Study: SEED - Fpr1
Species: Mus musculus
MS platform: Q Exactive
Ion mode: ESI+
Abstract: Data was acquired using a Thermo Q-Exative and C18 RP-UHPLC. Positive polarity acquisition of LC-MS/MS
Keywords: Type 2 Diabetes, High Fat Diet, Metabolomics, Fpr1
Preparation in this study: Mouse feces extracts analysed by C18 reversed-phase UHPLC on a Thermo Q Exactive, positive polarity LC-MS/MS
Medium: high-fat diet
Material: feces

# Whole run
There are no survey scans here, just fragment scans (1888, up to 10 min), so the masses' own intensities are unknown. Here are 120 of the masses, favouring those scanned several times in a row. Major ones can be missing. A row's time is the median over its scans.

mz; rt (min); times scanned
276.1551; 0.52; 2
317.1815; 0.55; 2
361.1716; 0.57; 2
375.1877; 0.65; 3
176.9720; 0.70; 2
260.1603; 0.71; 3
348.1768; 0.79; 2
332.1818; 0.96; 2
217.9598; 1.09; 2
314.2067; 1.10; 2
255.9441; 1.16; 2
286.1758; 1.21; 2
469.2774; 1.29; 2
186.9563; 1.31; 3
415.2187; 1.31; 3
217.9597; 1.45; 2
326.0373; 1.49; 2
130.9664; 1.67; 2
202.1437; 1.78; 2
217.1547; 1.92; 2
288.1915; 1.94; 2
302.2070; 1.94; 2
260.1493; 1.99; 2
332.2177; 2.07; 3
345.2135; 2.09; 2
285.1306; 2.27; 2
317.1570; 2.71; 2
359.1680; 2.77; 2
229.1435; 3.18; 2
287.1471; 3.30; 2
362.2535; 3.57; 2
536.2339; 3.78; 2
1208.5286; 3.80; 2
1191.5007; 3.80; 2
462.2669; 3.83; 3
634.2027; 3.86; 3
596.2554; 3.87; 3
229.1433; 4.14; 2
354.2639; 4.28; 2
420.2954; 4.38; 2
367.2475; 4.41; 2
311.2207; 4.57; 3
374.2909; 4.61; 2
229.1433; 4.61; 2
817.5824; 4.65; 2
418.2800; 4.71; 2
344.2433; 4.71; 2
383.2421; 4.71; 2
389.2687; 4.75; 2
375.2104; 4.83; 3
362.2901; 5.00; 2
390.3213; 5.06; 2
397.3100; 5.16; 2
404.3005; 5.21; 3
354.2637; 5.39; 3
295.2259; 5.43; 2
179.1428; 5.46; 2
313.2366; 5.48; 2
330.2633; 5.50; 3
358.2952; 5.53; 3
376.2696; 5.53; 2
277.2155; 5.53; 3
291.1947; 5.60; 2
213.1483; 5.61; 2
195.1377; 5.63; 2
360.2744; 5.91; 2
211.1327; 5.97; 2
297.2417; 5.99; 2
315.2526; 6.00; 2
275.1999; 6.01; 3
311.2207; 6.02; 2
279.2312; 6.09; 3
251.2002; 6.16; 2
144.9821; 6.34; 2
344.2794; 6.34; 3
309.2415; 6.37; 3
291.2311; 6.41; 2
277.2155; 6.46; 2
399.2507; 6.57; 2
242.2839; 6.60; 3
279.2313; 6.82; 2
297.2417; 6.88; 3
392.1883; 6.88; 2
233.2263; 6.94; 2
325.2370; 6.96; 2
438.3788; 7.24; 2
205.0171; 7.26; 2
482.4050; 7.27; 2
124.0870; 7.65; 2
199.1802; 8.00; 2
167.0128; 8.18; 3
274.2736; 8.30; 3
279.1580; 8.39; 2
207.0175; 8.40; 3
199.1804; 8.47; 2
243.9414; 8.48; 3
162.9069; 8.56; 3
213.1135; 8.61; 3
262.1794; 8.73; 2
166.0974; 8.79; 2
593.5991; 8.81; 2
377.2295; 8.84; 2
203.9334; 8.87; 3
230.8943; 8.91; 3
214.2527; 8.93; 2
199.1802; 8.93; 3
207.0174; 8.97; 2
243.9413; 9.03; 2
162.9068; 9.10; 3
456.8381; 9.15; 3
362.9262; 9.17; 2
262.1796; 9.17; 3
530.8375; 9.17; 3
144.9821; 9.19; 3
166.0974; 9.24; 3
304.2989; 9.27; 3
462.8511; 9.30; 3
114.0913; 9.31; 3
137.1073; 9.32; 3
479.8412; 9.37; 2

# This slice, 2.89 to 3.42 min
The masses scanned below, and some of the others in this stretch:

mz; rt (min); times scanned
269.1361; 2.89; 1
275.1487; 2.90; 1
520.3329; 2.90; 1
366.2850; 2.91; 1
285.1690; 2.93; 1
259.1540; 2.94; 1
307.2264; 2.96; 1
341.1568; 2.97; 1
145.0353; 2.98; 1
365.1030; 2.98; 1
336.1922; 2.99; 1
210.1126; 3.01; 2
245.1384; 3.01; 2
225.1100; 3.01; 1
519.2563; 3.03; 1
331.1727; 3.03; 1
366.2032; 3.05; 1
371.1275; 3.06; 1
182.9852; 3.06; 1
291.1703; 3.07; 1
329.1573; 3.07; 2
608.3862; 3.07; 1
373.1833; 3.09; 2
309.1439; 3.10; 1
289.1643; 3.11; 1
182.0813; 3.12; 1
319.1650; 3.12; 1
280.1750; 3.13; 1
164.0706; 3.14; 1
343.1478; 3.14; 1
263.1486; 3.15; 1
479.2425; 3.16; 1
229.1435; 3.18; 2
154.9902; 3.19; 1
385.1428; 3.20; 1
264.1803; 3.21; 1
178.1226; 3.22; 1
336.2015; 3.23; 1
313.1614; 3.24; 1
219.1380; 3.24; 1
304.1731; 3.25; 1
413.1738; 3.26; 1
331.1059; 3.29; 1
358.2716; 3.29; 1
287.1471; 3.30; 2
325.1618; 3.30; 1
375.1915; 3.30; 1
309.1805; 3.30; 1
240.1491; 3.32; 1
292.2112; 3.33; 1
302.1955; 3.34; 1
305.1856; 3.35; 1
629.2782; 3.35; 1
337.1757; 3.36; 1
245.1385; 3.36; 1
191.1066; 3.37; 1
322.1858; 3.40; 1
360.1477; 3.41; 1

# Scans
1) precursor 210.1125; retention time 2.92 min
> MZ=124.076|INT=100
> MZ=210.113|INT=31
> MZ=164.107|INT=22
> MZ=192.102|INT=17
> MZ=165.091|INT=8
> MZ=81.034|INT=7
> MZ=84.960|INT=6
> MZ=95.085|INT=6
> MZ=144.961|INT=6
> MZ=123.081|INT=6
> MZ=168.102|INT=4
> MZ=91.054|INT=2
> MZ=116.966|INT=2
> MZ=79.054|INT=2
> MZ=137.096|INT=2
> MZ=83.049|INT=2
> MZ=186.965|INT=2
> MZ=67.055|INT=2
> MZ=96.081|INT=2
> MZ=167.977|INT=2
Likely formula C11H15NO3 ([M+H]+, ion C11H16NO3+). (p = 0.76).
Annotated peaks:
81.034 C5H5O+
95.085 C7H11+
123.081 C8H11O+
124.076 C7H10NO+
164.107 C10H14NO+
165.091 C10H13O2+
168.102 C9H14NO2+
192.102 C11H14NO2+
210.113 C11H16NO3+ precursor

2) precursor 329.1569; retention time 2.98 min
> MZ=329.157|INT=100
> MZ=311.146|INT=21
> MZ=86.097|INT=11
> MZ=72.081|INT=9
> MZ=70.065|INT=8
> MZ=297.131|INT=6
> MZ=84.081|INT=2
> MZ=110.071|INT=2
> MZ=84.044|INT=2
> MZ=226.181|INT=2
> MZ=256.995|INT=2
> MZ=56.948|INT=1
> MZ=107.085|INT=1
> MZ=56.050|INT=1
Mass differences fit H2O to 311.146, CH4O to 297.131. Candidate ion formulas, none certain: C12H21N6O5+ 0.86. Top candidate: [M+H]+ of C12H20N6O5. If C12H21N6O5+: assigned ions: 311.146 C12H19N6O4+, 297.131 C11H17N6O4+, 110.071 C5H8N3+, 107.085 C8H11+, 86.097 C5H12N+, 84.081 C5H10N+, 84.044 C4H6NO+, 72.081 C4H10N+, 70.065 C4H8N+, 56.050 C3H6N+.

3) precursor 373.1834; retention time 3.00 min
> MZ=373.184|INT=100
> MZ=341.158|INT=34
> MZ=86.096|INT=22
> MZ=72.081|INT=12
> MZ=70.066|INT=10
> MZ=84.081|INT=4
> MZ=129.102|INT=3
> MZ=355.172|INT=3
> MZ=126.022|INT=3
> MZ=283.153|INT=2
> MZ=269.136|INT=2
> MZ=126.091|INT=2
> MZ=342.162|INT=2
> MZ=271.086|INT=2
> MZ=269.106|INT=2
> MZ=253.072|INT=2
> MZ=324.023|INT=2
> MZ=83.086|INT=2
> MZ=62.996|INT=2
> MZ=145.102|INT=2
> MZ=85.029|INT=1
Mass differences fit CH4O to 341.158. Small ions: 129.102 C6H13N2O+, 86.096 C5H12N+, 84.081 C5H10N+, 72.081 C4H10N+, 70.066 C4H8N+. Candidate ion formulas, none certain: C14H25N6O6+ 0.14.

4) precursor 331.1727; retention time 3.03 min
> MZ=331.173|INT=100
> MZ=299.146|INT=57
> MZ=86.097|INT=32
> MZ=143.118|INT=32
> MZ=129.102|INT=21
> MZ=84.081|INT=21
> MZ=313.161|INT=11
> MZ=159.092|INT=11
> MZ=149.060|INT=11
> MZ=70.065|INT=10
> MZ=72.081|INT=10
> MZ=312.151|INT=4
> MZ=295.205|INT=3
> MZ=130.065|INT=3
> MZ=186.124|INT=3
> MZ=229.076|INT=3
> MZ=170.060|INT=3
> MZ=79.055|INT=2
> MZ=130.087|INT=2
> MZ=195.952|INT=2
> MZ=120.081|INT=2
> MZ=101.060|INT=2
Mass differences fit H2O to 313.161, CH4O to 299.146. Small ions: 159.092 C10H11N2+, 143.118 C7H15N2O+, 130.065 C9H8N+, 86.097 C5H12N+, 84.081 C5H10N+, 72.081 C4H10N+, 70.065 C4H8N+. Candidate ion formulas, none certain: C12H23N6O5+ 0.09.

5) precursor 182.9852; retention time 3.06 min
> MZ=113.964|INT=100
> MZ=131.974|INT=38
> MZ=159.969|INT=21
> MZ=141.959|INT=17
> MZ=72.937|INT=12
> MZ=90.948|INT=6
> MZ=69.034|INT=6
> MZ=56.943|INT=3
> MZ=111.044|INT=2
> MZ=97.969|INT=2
Reads as inorganic or metal-containing ion. (p = 0.80)

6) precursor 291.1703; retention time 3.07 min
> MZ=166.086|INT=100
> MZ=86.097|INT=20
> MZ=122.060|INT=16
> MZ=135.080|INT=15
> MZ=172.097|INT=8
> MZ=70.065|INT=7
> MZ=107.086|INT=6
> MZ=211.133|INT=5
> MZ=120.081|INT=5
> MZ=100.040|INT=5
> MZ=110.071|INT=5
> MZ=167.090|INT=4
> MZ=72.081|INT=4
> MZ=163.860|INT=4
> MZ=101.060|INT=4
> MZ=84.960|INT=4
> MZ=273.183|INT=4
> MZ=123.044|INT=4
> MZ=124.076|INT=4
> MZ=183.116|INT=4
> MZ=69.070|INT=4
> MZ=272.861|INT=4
Likely formula C16H22N2O3 ([M+H]+, ion C16H23N2O3+). (p = 0.84).
Annotated peaks:
70.065 C4H8N+
72.081 C4H10N+
86.097 C5H12N+
100.040 C4H6NO2+
101.060 C5H9O2+
107.086 C8H11+
120.081 C8H10N+
122.060 C7H8NO+
135.080 C9H11O+
166.086 C9H12NO2+
172.097 C8H14NO3+
211.133 C12H19O3+

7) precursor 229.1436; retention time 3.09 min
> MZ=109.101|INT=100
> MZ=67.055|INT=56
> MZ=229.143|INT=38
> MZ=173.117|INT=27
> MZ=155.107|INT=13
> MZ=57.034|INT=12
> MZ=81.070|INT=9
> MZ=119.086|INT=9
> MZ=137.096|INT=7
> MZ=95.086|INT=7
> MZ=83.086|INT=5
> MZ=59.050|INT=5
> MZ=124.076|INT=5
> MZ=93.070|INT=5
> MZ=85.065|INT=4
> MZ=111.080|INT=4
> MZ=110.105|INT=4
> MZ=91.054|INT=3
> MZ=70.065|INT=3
Ion formula C12H21O4+; adduct and structure open. Possibly formed in the source. (p = 1.00).
Annotated peaks:
57.034 C3H5O+
59.050 C3H7O+
67.055 C5H7+
81.070 C6H9+
83.086 C6H11+
85.065 C5H9O+
93.070 C7H9+
95.086 C7H11+
109.101 C8H13+
111.080 C7H11O+
119.086 C9H11+
137.096 C9H13O+
155.107 C9H15O2+
173.117 C9H17O3+
229.143 C12H21O4+ precursor

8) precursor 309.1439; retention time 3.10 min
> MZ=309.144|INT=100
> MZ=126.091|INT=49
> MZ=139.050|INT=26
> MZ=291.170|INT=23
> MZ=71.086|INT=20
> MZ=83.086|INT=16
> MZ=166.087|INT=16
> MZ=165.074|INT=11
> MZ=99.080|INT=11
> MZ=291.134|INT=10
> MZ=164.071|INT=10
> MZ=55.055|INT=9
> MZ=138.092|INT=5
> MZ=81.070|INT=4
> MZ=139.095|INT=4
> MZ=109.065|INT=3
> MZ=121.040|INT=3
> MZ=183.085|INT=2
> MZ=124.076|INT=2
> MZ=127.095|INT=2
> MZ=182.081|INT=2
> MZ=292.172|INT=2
Best ion formula, uncertain: C15H21N2O5+. The call may need more than this one scan. (p = 0.72).
Annotated peaks:
55.055 C4H7+
71.086 C5H11+
81.070 C6H9+
83.086 C6H11+
99.080 C6H11O+
109.065 C7H9O+
121.040 C6H5N2O+
124.076 C7H10NO+
126.091 C7H12NO+
138.092 C8H12NO+
139.050 C6H7N2O2+
164.071 C9H10NO2+
166.087 C9H12NO2+
182.081 C9H12NO3+
291.134 C15H19N2O4+
309.144 C15H21N2O5+ precursor

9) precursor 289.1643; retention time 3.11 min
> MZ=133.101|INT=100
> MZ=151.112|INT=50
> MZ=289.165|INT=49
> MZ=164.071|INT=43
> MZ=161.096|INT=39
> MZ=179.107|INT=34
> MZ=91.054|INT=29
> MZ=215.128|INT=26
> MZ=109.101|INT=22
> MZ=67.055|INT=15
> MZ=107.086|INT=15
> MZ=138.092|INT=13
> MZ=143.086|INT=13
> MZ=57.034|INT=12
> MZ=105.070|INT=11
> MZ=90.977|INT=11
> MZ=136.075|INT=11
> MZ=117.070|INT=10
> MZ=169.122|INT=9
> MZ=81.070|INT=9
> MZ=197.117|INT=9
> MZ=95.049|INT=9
Likely formula C14H24O6 ([M+H]+, ion C14H25O6+). (p = 0.84).
Annotated peaks:
57.034 C3H5O+
67.055 C5H7+
81.070 C6H9+
91.054 C7H7+
95.049 C6H7O+
105.070 C8H9+
107.086 C8H11+
109.101 C8H13+
117.070 C9H9+
133.101 C10H13+
143.086 C11H11+
151.112 C10H15O+
161.096 C11H13O+
169.122 C10H17O2+
179.107 C11H15O2+
197.117 C11H17O3+
215.128 C11H19O4+
289.165 C14H25O6+ precursor

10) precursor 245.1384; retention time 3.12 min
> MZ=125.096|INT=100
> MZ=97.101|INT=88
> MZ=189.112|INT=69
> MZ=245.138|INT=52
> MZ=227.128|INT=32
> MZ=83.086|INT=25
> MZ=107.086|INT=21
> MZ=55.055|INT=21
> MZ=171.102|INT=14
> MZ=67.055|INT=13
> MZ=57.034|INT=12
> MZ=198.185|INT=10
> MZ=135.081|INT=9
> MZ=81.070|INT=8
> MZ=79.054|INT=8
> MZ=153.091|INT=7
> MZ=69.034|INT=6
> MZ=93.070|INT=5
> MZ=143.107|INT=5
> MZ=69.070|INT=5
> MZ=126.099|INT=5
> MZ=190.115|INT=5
Ion formula C12H21O5+; adduct and structure open. (p = 0.99).
Annotated peaks:
55.055 C4H7+
57.034 C3H5O+
67.055 C5H7+
69.034 C4H5O+
69.070 C5H9+
79.054 C6H7+
81.070 C6H9+
83.086 C6H11+
93.070 C7H9+
97.101 C7H13+
107.086 C8H11+
125.096 C8H13O+
135.081 C9H11O+
143.107 C8H15O2+
153.091 C9H13O2+
171.102 C9H15O3+
189.112 C9H17O4+
227.128 C12H19O4+
245.138 C12H21O5+ precursor

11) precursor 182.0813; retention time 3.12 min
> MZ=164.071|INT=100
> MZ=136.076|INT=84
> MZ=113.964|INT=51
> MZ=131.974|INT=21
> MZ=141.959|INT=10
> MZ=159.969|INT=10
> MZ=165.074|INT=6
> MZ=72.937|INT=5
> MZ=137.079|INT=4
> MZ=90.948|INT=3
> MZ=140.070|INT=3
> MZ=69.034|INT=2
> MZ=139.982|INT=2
Likely formula C9H11NO3 ([M+H]+, ion C9H12NO3+). (p = 0.90).
Annotated peaks:
136.076 C8H10NO+
164.071 C9H10NO2+

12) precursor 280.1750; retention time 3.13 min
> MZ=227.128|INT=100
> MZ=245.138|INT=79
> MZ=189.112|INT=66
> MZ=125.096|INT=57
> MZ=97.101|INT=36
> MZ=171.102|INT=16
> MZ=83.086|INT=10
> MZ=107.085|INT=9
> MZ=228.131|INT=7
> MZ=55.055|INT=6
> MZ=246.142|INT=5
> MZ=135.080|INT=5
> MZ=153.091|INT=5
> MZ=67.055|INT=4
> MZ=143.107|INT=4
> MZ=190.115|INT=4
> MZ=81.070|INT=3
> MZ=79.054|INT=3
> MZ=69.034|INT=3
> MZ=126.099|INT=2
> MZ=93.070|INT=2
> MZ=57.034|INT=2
Likely formula C12H22O6 ([M+NH4]+, ion C12H26NO6+). (p = 1.00).
Annotated peaks:
55.055 C4H7+
67.055 C5H7+
83.086 C6H11+
97.101 C7H13+
107.085 C8H11+
125.096 C8H13O+
135.080 C9H11O+
143.107 C8H15O2+
153.091 C9H13O2+
171.102 C9H15O3+
189.112 C9H17O4+
227.128 C12H19O4+
245.138 C12H21O5+

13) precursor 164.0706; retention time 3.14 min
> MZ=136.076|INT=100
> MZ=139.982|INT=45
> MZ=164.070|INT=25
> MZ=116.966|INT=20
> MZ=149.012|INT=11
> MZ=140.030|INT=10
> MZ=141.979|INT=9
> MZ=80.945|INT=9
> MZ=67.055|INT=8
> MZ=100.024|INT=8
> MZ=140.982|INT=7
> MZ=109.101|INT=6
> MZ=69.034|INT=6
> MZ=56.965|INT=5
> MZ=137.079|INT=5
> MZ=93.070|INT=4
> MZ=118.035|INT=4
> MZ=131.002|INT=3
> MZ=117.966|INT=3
Elutes with scan 11, and the two masses fit one molecule, C9H11NO3, as [M+H]+ there and [M+H-H2O]+ here. The ion is then C9H10NO2+.
Annotated peaks:
67.055 C5H7+
69.034 C4H5O+
136.076 C8H10NO+
164.070 C9H10NO2+ precursor

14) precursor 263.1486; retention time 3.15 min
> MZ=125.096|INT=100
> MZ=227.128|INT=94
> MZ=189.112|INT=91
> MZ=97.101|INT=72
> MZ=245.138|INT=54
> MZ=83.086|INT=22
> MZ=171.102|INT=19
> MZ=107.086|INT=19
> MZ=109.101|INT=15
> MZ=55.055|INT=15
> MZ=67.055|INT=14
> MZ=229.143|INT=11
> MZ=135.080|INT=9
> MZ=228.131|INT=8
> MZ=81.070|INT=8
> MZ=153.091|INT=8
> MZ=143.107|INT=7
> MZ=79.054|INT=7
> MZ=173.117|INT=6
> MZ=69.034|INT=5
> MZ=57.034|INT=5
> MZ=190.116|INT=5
Comes out with scan 12, and the two masses fit one molecule, C12H22O6, as [M+NH4]+ there and [M+H]+ here. Probably MG 9:1;O2, C12H22O6, as [M+H]+. (p = 0.78).
Annotated peaks:
55.055 C4H7+
57.034 C3H5O+
67.055 C5H7+
69.034 C4H5O+
79.054 C6H7+
81.070 C6H9+
83.086 C6H11+
97.101 C7H13+
107.086 C8H11+
109.101 C8H13+
125.096 C8H13O+
135.080 C9H11O+
143.107 C8H15O2+
153.091 C9H13O2+
171.102 C9H15O3+
173.117 C9H17O3+
189.112 C9H17O4+
227.128 C12H19O4+
245.138 C12H21O5+

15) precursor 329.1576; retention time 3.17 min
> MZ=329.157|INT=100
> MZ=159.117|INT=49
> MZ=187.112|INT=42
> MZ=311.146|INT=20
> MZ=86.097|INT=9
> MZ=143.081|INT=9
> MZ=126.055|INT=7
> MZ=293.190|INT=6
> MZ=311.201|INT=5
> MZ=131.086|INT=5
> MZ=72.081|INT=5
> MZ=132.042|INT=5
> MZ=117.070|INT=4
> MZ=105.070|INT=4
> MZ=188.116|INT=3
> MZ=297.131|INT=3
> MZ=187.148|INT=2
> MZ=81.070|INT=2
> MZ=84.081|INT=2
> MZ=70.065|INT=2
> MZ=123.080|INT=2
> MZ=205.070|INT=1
Small ions: 159.117 C12H15+, 143.081 C6H11N2O2+, 131.086 C10H11+, 126.055 C6H8NO2+, 117.070 C9H9+, 105.070 C8H9+, 86.097 C5H12N+, 72.081 C4H10N+.

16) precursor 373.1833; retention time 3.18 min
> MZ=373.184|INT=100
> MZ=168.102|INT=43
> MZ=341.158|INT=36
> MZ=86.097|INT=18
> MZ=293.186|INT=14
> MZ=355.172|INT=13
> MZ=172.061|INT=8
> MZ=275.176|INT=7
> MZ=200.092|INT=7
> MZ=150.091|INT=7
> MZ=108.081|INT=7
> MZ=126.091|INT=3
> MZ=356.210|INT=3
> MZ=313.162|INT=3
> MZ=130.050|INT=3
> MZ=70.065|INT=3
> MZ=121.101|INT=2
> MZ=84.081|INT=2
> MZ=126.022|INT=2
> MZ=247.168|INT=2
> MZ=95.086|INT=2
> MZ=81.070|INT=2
Mass differences fit H2O to 355.172, CH4O to 341.158. Small ions: 130.050 C5H8NO3+, 121.101 C9H13+, 108.081 C7H10N+, 86.097 C5H12N+, 84.081 C5H10N+, 70.065 C4H8N+.

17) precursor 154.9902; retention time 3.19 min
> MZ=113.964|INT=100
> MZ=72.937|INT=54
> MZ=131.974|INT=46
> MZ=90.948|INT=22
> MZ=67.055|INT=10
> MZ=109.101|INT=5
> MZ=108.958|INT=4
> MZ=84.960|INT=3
Reads as inorganic or metal-containing ion. (p = 0.80)

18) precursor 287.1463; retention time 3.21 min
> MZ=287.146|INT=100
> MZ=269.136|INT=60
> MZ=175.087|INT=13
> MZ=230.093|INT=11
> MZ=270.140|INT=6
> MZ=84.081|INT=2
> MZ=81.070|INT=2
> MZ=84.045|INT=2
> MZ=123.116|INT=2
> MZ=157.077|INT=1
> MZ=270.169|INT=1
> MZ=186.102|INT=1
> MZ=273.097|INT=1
Best ion formula, uncertain: C12H24NaO6+. (p = 0.51).
Ranked candidates for C12H24O6 [M+Na]+:
cyclododecane-1,1,2,2,3,3-hexol, OC1(O)CCCCCCCCCC(O)(O)C1(O)O: 17%
cyclododecane-1,2,5,6,9,10-hexol, OC1CCC(O)C(O)CCC(O)C(O)CCC1O: 7%
other: 76%
Annotated peaks:
269.136 C12H22NaO5+
287.146 C12H24NaO6+ precursor

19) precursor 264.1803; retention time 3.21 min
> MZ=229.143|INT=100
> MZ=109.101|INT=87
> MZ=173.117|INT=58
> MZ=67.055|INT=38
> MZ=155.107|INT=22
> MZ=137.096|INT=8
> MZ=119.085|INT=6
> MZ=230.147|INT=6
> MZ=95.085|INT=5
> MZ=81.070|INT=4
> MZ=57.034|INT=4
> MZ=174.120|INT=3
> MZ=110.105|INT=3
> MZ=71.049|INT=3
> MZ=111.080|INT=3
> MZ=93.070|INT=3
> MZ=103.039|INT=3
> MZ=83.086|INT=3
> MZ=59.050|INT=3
Tentatively the lipid MG 9:1;O (C12H22O5, [M+NH4]+). (p = 0.56).
Annotated peaks:
67.055 C5H7+
81.070 C6H9+
95.085 C7H11+
109.101 C8H13+
119.085 C9H11+
137.096 C9H13O+
155.107 C9H15O2+
173.117 C9H17O3+
229.143 C12H21O4+

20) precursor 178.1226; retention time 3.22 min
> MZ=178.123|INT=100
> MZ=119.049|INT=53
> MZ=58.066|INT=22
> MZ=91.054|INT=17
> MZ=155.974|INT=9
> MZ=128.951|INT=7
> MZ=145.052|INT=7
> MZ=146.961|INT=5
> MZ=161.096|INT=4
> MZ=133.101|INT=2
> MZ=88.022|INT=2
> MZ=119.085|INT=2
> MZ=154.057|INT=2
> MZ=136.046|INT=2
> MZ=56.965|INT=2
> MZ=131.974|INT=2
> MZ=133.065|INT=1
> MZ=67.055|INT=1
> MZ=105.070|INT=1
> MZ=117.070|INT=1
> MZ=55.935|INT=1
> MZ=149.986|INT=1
Ion formula C11H16NO+; adduct and structure open. (p = 1.00).
Ranked candidates for C11H16NO [M]+:
(2-formylphenyl)methyl-trimethylazanium, C[N+](C)(C)Cc1ccccc1C=O: 28%
trimethyl(phenacyl)azanium, C[N+](C)(C)CC(=O)c1ccccc1: 17%
(3-formylphenyl)methyl-trimethylazanium, C[N+](C)(C)Cc1cccc(C=O)c1: 11%
(4-formylphenyl)methyl-trimethylazanium, C[N+](C)(C)Cc1ccc(C=O)cc1: 7%
other: 37%
Annotated peaks:
58.066 C3H8N+
91.054 C7H7+
119.049 C8H7O+
161.096 C11H13O+
178.123 C11H16NO+ precursor

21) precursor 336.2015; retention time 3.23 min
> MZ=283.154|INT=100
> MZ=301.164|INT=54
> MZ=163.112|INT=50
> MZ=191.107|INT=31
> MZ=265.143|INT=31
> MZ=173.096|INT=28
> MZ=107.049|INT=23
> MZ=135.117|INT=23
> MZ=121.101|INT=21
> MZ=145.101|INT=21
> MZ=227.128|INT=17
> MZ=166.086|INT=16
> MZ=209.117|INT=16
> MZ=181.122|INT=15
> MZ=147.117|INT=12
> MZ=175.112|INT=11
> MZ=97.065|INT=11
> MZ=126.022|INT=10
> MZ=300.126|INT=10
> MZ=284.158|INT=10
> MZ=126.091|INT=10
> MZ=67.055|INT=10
Likely formula C15H26O7 ([M+NH4]+, ion C15H30NO7+). (p = 0.97).
Annotated peaks:
67.055 C5H7+
97.065 C6H9O+
107.049 C7H7O+
121.101 C9H13+
135.117 C10H15+
145.101 C11H13+
147.117 C11H15+
163.112 C11H15O+
166.086 C9H12NO2+
173.096 C12H13O+
175.112 C12H15O+
181.122 C11H17O2+
191.107 C12H15O2+
209.117 C12H17O3+
227.128 C12H19O4+
265.143 C15H21O4+
283.154 C15H23O5+
301.164 C15H25O6+

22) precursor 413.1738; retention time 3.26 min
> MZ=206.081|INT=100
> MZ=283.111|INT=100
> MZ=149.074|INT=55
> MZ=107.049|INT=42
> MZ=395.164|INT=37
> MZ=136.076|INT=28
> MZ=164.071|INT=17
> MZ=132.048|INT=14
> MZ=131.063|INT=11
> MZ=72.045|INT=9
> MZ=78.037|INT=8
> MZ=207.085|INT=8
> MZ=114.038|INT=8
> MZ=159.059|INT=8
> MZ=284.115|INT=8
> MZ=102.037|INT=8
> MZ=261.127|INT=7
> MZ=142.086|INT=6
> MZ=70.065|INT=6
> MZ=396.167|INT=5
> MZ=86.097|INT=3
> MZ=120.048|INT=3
Likely formula C19H28N2O6S ([M+H]+, ion C19H29N2O6S+). (p = 0.98). Likely class: Carboxylic acids and derivatives.
Ranked candidates for C19H28N2O6S [M+H]+:
CC(C)(CO)C(O)C(=O)NCCC(=O)NCCSC(=O)Cc1ccc(O)cc1 (in silico): 18%
other: 82%
Annotated peaks:
70.065 C4H8N+
72.045 C3H6NO+
78.037 C2H8NS+
102.037 C4H8NS+
107.049 C7H7O+
114.038 C5H8NS+
131.063 C5H11N2S+
132.048 C5H10NOS+
136.076 C8H10NO+
142.086 C7H12NO2+
149.074 C5H13N2OS+
159.059 C6H11N2OS+
164.071 C9H10NO2+
206.081 C11H12NO3+
261.127 C11H21N2O3S+
283.111 C13H19N2O3S+
395.164 C19H27N2O5S+

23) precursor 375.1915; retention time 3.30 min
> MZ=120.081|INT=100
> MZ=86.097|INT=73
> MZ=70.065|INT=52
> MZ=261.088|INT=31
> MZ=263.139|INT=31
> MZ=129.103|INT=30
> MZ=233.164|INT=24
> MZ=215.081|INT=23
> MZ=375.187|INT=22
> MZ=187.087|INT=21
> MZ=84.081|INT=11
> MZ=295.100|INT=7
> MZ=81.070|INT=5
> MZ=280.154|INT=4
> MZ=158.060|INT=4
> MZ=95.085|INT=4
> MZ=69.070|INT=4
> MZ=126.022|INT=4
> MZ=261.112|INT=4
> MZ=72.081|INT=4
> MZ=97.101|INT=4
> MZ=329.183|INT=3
Best ion formula, uncertain: C20H27N2O5+. (p = 0.80).
Annotated peaks:
70.065 C4H8N+
81.070 C6H9+
84.081 C5H10N+
86.097 C5H12N+
95.085 C7H11+
120.081 C8H10N+
129.103 C6H13N2O+
158.060 C10H8NO+
187.087 C11H11N2O+
215.081 C12H11N2O2+
233.164 C14H21N2O+
261.088 C13H13N2O4+
263.139 C14H19N2O3+
280.154 C15H22NO4+
375.187 C20H27N2O5+ precursor

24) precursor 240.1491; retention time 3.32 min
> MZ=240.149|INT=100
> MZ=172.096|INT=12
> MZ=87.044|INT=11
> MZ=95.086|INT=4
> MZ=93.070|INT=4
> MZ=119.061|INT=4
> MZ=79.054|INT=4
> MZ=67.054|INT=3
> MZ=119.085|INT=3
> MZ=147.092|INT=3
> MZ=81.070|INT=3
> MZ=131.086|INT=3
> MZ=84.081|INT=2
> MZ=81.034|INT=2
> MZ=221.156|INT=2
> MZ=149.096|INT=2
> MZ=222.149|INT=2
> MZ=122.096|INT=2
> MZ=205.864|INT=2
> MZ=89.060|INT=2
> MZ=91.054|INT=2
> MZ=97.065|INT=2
Small ions: 147.092 C9H11N2+, 131.086 C10H11+, 119.085 C9H11+, 119.061 C7H7N2+, 95.086 C7H11+, 93.070 C7H9+, 91.054 C7H7+, 89.060 C4H9O2+, 84.081 C5H10N+, 81.070 C6H9+, 79.054 C6H7+, 67.054 C5H7+.

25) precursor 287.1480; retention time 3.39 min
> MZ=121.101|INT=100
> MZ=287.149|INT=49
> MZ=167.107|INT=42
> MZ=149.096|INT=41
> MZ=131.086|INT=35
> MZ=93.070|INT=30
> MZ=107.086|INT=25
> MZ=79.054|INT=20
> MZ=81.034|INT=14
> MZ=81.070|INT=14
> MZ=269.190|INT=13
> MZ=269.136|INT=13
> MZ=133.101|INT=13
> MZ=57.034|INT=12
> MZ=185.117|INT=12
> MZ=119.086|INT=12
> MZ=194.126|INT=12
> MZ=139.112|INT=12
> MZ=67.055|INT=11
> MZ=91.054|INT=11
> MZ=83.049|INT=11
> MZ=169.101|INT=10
The ion is best explained as C14H23O6+.
Annotated peaks:
57.034 C3H5O+
67.055 C5H7+
79.054 C6H7+
81.034 C5H5O+
81.070 C6H9+
83.049 C5H7O+
91.054 C7H7+
93.070 C7H9+
107.086 C8H11+
119.086 C9H11+
121.101 C9H13+
131.086 C10H11+
133.101 C10H13+
139.112 C9H15O+
149.096 C10H13O+
167.107 C10H15O2+
169.101 C13H13+
185.117 C10H17O3+
287.149 C14H23O6+ precursor

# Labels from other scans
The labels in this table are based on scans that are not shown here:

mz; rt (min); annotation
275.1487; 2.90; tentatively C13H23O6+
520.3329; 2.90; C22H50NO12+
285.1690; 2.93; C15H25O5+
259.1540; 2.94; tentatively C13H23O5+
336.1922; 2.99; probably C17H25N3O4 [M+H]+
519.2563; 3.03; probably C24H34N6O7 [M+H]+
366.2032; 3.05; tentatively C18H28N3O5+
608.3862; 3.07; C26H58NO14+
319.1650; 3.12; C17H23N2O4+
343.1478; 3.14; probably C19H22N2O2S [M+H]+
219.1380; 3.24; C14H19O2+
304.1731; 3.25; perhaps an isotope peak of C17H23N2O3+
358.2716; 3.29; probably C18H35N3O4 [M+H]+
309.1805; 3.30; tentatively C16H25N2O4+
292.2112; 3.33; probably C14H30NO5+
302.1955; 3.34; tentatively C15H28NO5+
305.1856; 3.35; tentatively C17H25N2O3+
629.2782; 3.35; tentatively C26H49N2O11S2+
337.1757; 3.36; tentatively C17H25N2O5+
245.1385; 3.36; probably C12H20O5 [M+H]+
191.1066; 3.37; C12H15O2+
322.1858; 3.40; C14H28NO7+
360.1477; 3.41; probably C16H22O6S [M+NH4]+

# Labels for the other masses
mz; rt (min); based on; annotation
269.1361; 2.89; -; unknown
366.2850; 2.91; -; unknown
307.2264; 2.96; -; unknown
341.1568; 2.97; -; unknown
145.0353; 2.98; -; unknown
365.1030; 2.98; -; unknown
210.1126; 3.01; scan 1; probably C11H15NO3 [M+H]+
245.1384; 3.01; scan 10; C12H21O5+
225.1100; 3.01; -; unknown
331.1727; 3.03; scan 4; unknown
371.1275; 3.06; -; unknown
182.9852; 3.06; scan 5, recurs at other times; probably an inorganic or metal-containing ion (perhaps background, or a peak's tail)
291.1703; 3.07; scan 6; probably C16H22N2O3 [M+H]+
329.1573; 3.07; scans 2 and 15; unknown
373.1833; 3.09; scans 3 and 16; unknown
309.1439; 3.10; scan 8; tentatively C15H21N2O5+
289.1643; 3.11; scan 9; probably C14H24O6 [M+H]+
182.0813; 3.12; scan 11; probably C9H11NO3 [M+H]+
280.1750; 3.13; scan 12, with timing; probably [M+NH4]+ of the molecule that gives 263.1486 (likely MG 9:1;O2)
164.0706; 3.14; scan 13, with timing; probably [M+H-H2O]+ of the molecule that gives 182.0813 (C9H11NO3)
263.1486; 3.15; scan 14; likely MG 9:1;O2, C12H22O6 [M+H]+
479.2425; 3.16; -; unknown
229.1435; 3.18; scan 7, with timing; probably [M+H-H2O]+ of the molecule that gives 264.1803 (tentatively MG 9:1;O)
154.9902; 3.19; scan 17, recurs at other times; probably an inorganic or metal-containing ion (perhaps background, or a peak's tail)
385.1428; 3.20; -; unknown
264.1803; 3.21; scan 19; tentatively MG 9:1;O, C12H22O5 [M+NH4]+
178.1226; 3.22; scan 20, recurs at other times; C11H16NO+ (perhaps background, or a peak's tail)
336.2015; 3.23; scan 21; probably C15H26O7 [M+NH4]+
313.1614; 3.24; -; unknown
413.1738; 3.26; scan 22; probably C19H28N2O6S [M+H]+
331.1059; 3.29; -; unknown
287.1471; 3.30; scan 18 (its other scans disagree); tentatively C12H24NaO6+
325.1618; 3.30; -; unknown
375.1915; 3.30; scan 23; tentatively C20H27N2O5+
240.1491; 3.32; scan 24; unknown

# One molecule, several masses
- At 3.12 min, 2 masses probably come from one molecule, C9H11NO3: 182.0813 [M+H]+ and 164.0706 [M+H-H2O]+.
- At 3.15 min, 2 masses probably come from one molecule, likely MG 9:1;O2 (C12H22O6): 263.1486 [M+H]+ and 280.1750 [M+NH4]+.
- At 3.21 min, 2 masses probably come from one molecule, tentatively MG 9:1;O (C12H22O5): 264.1803 [M+NH4]+ and 229.1435 [M+H-H2O]+.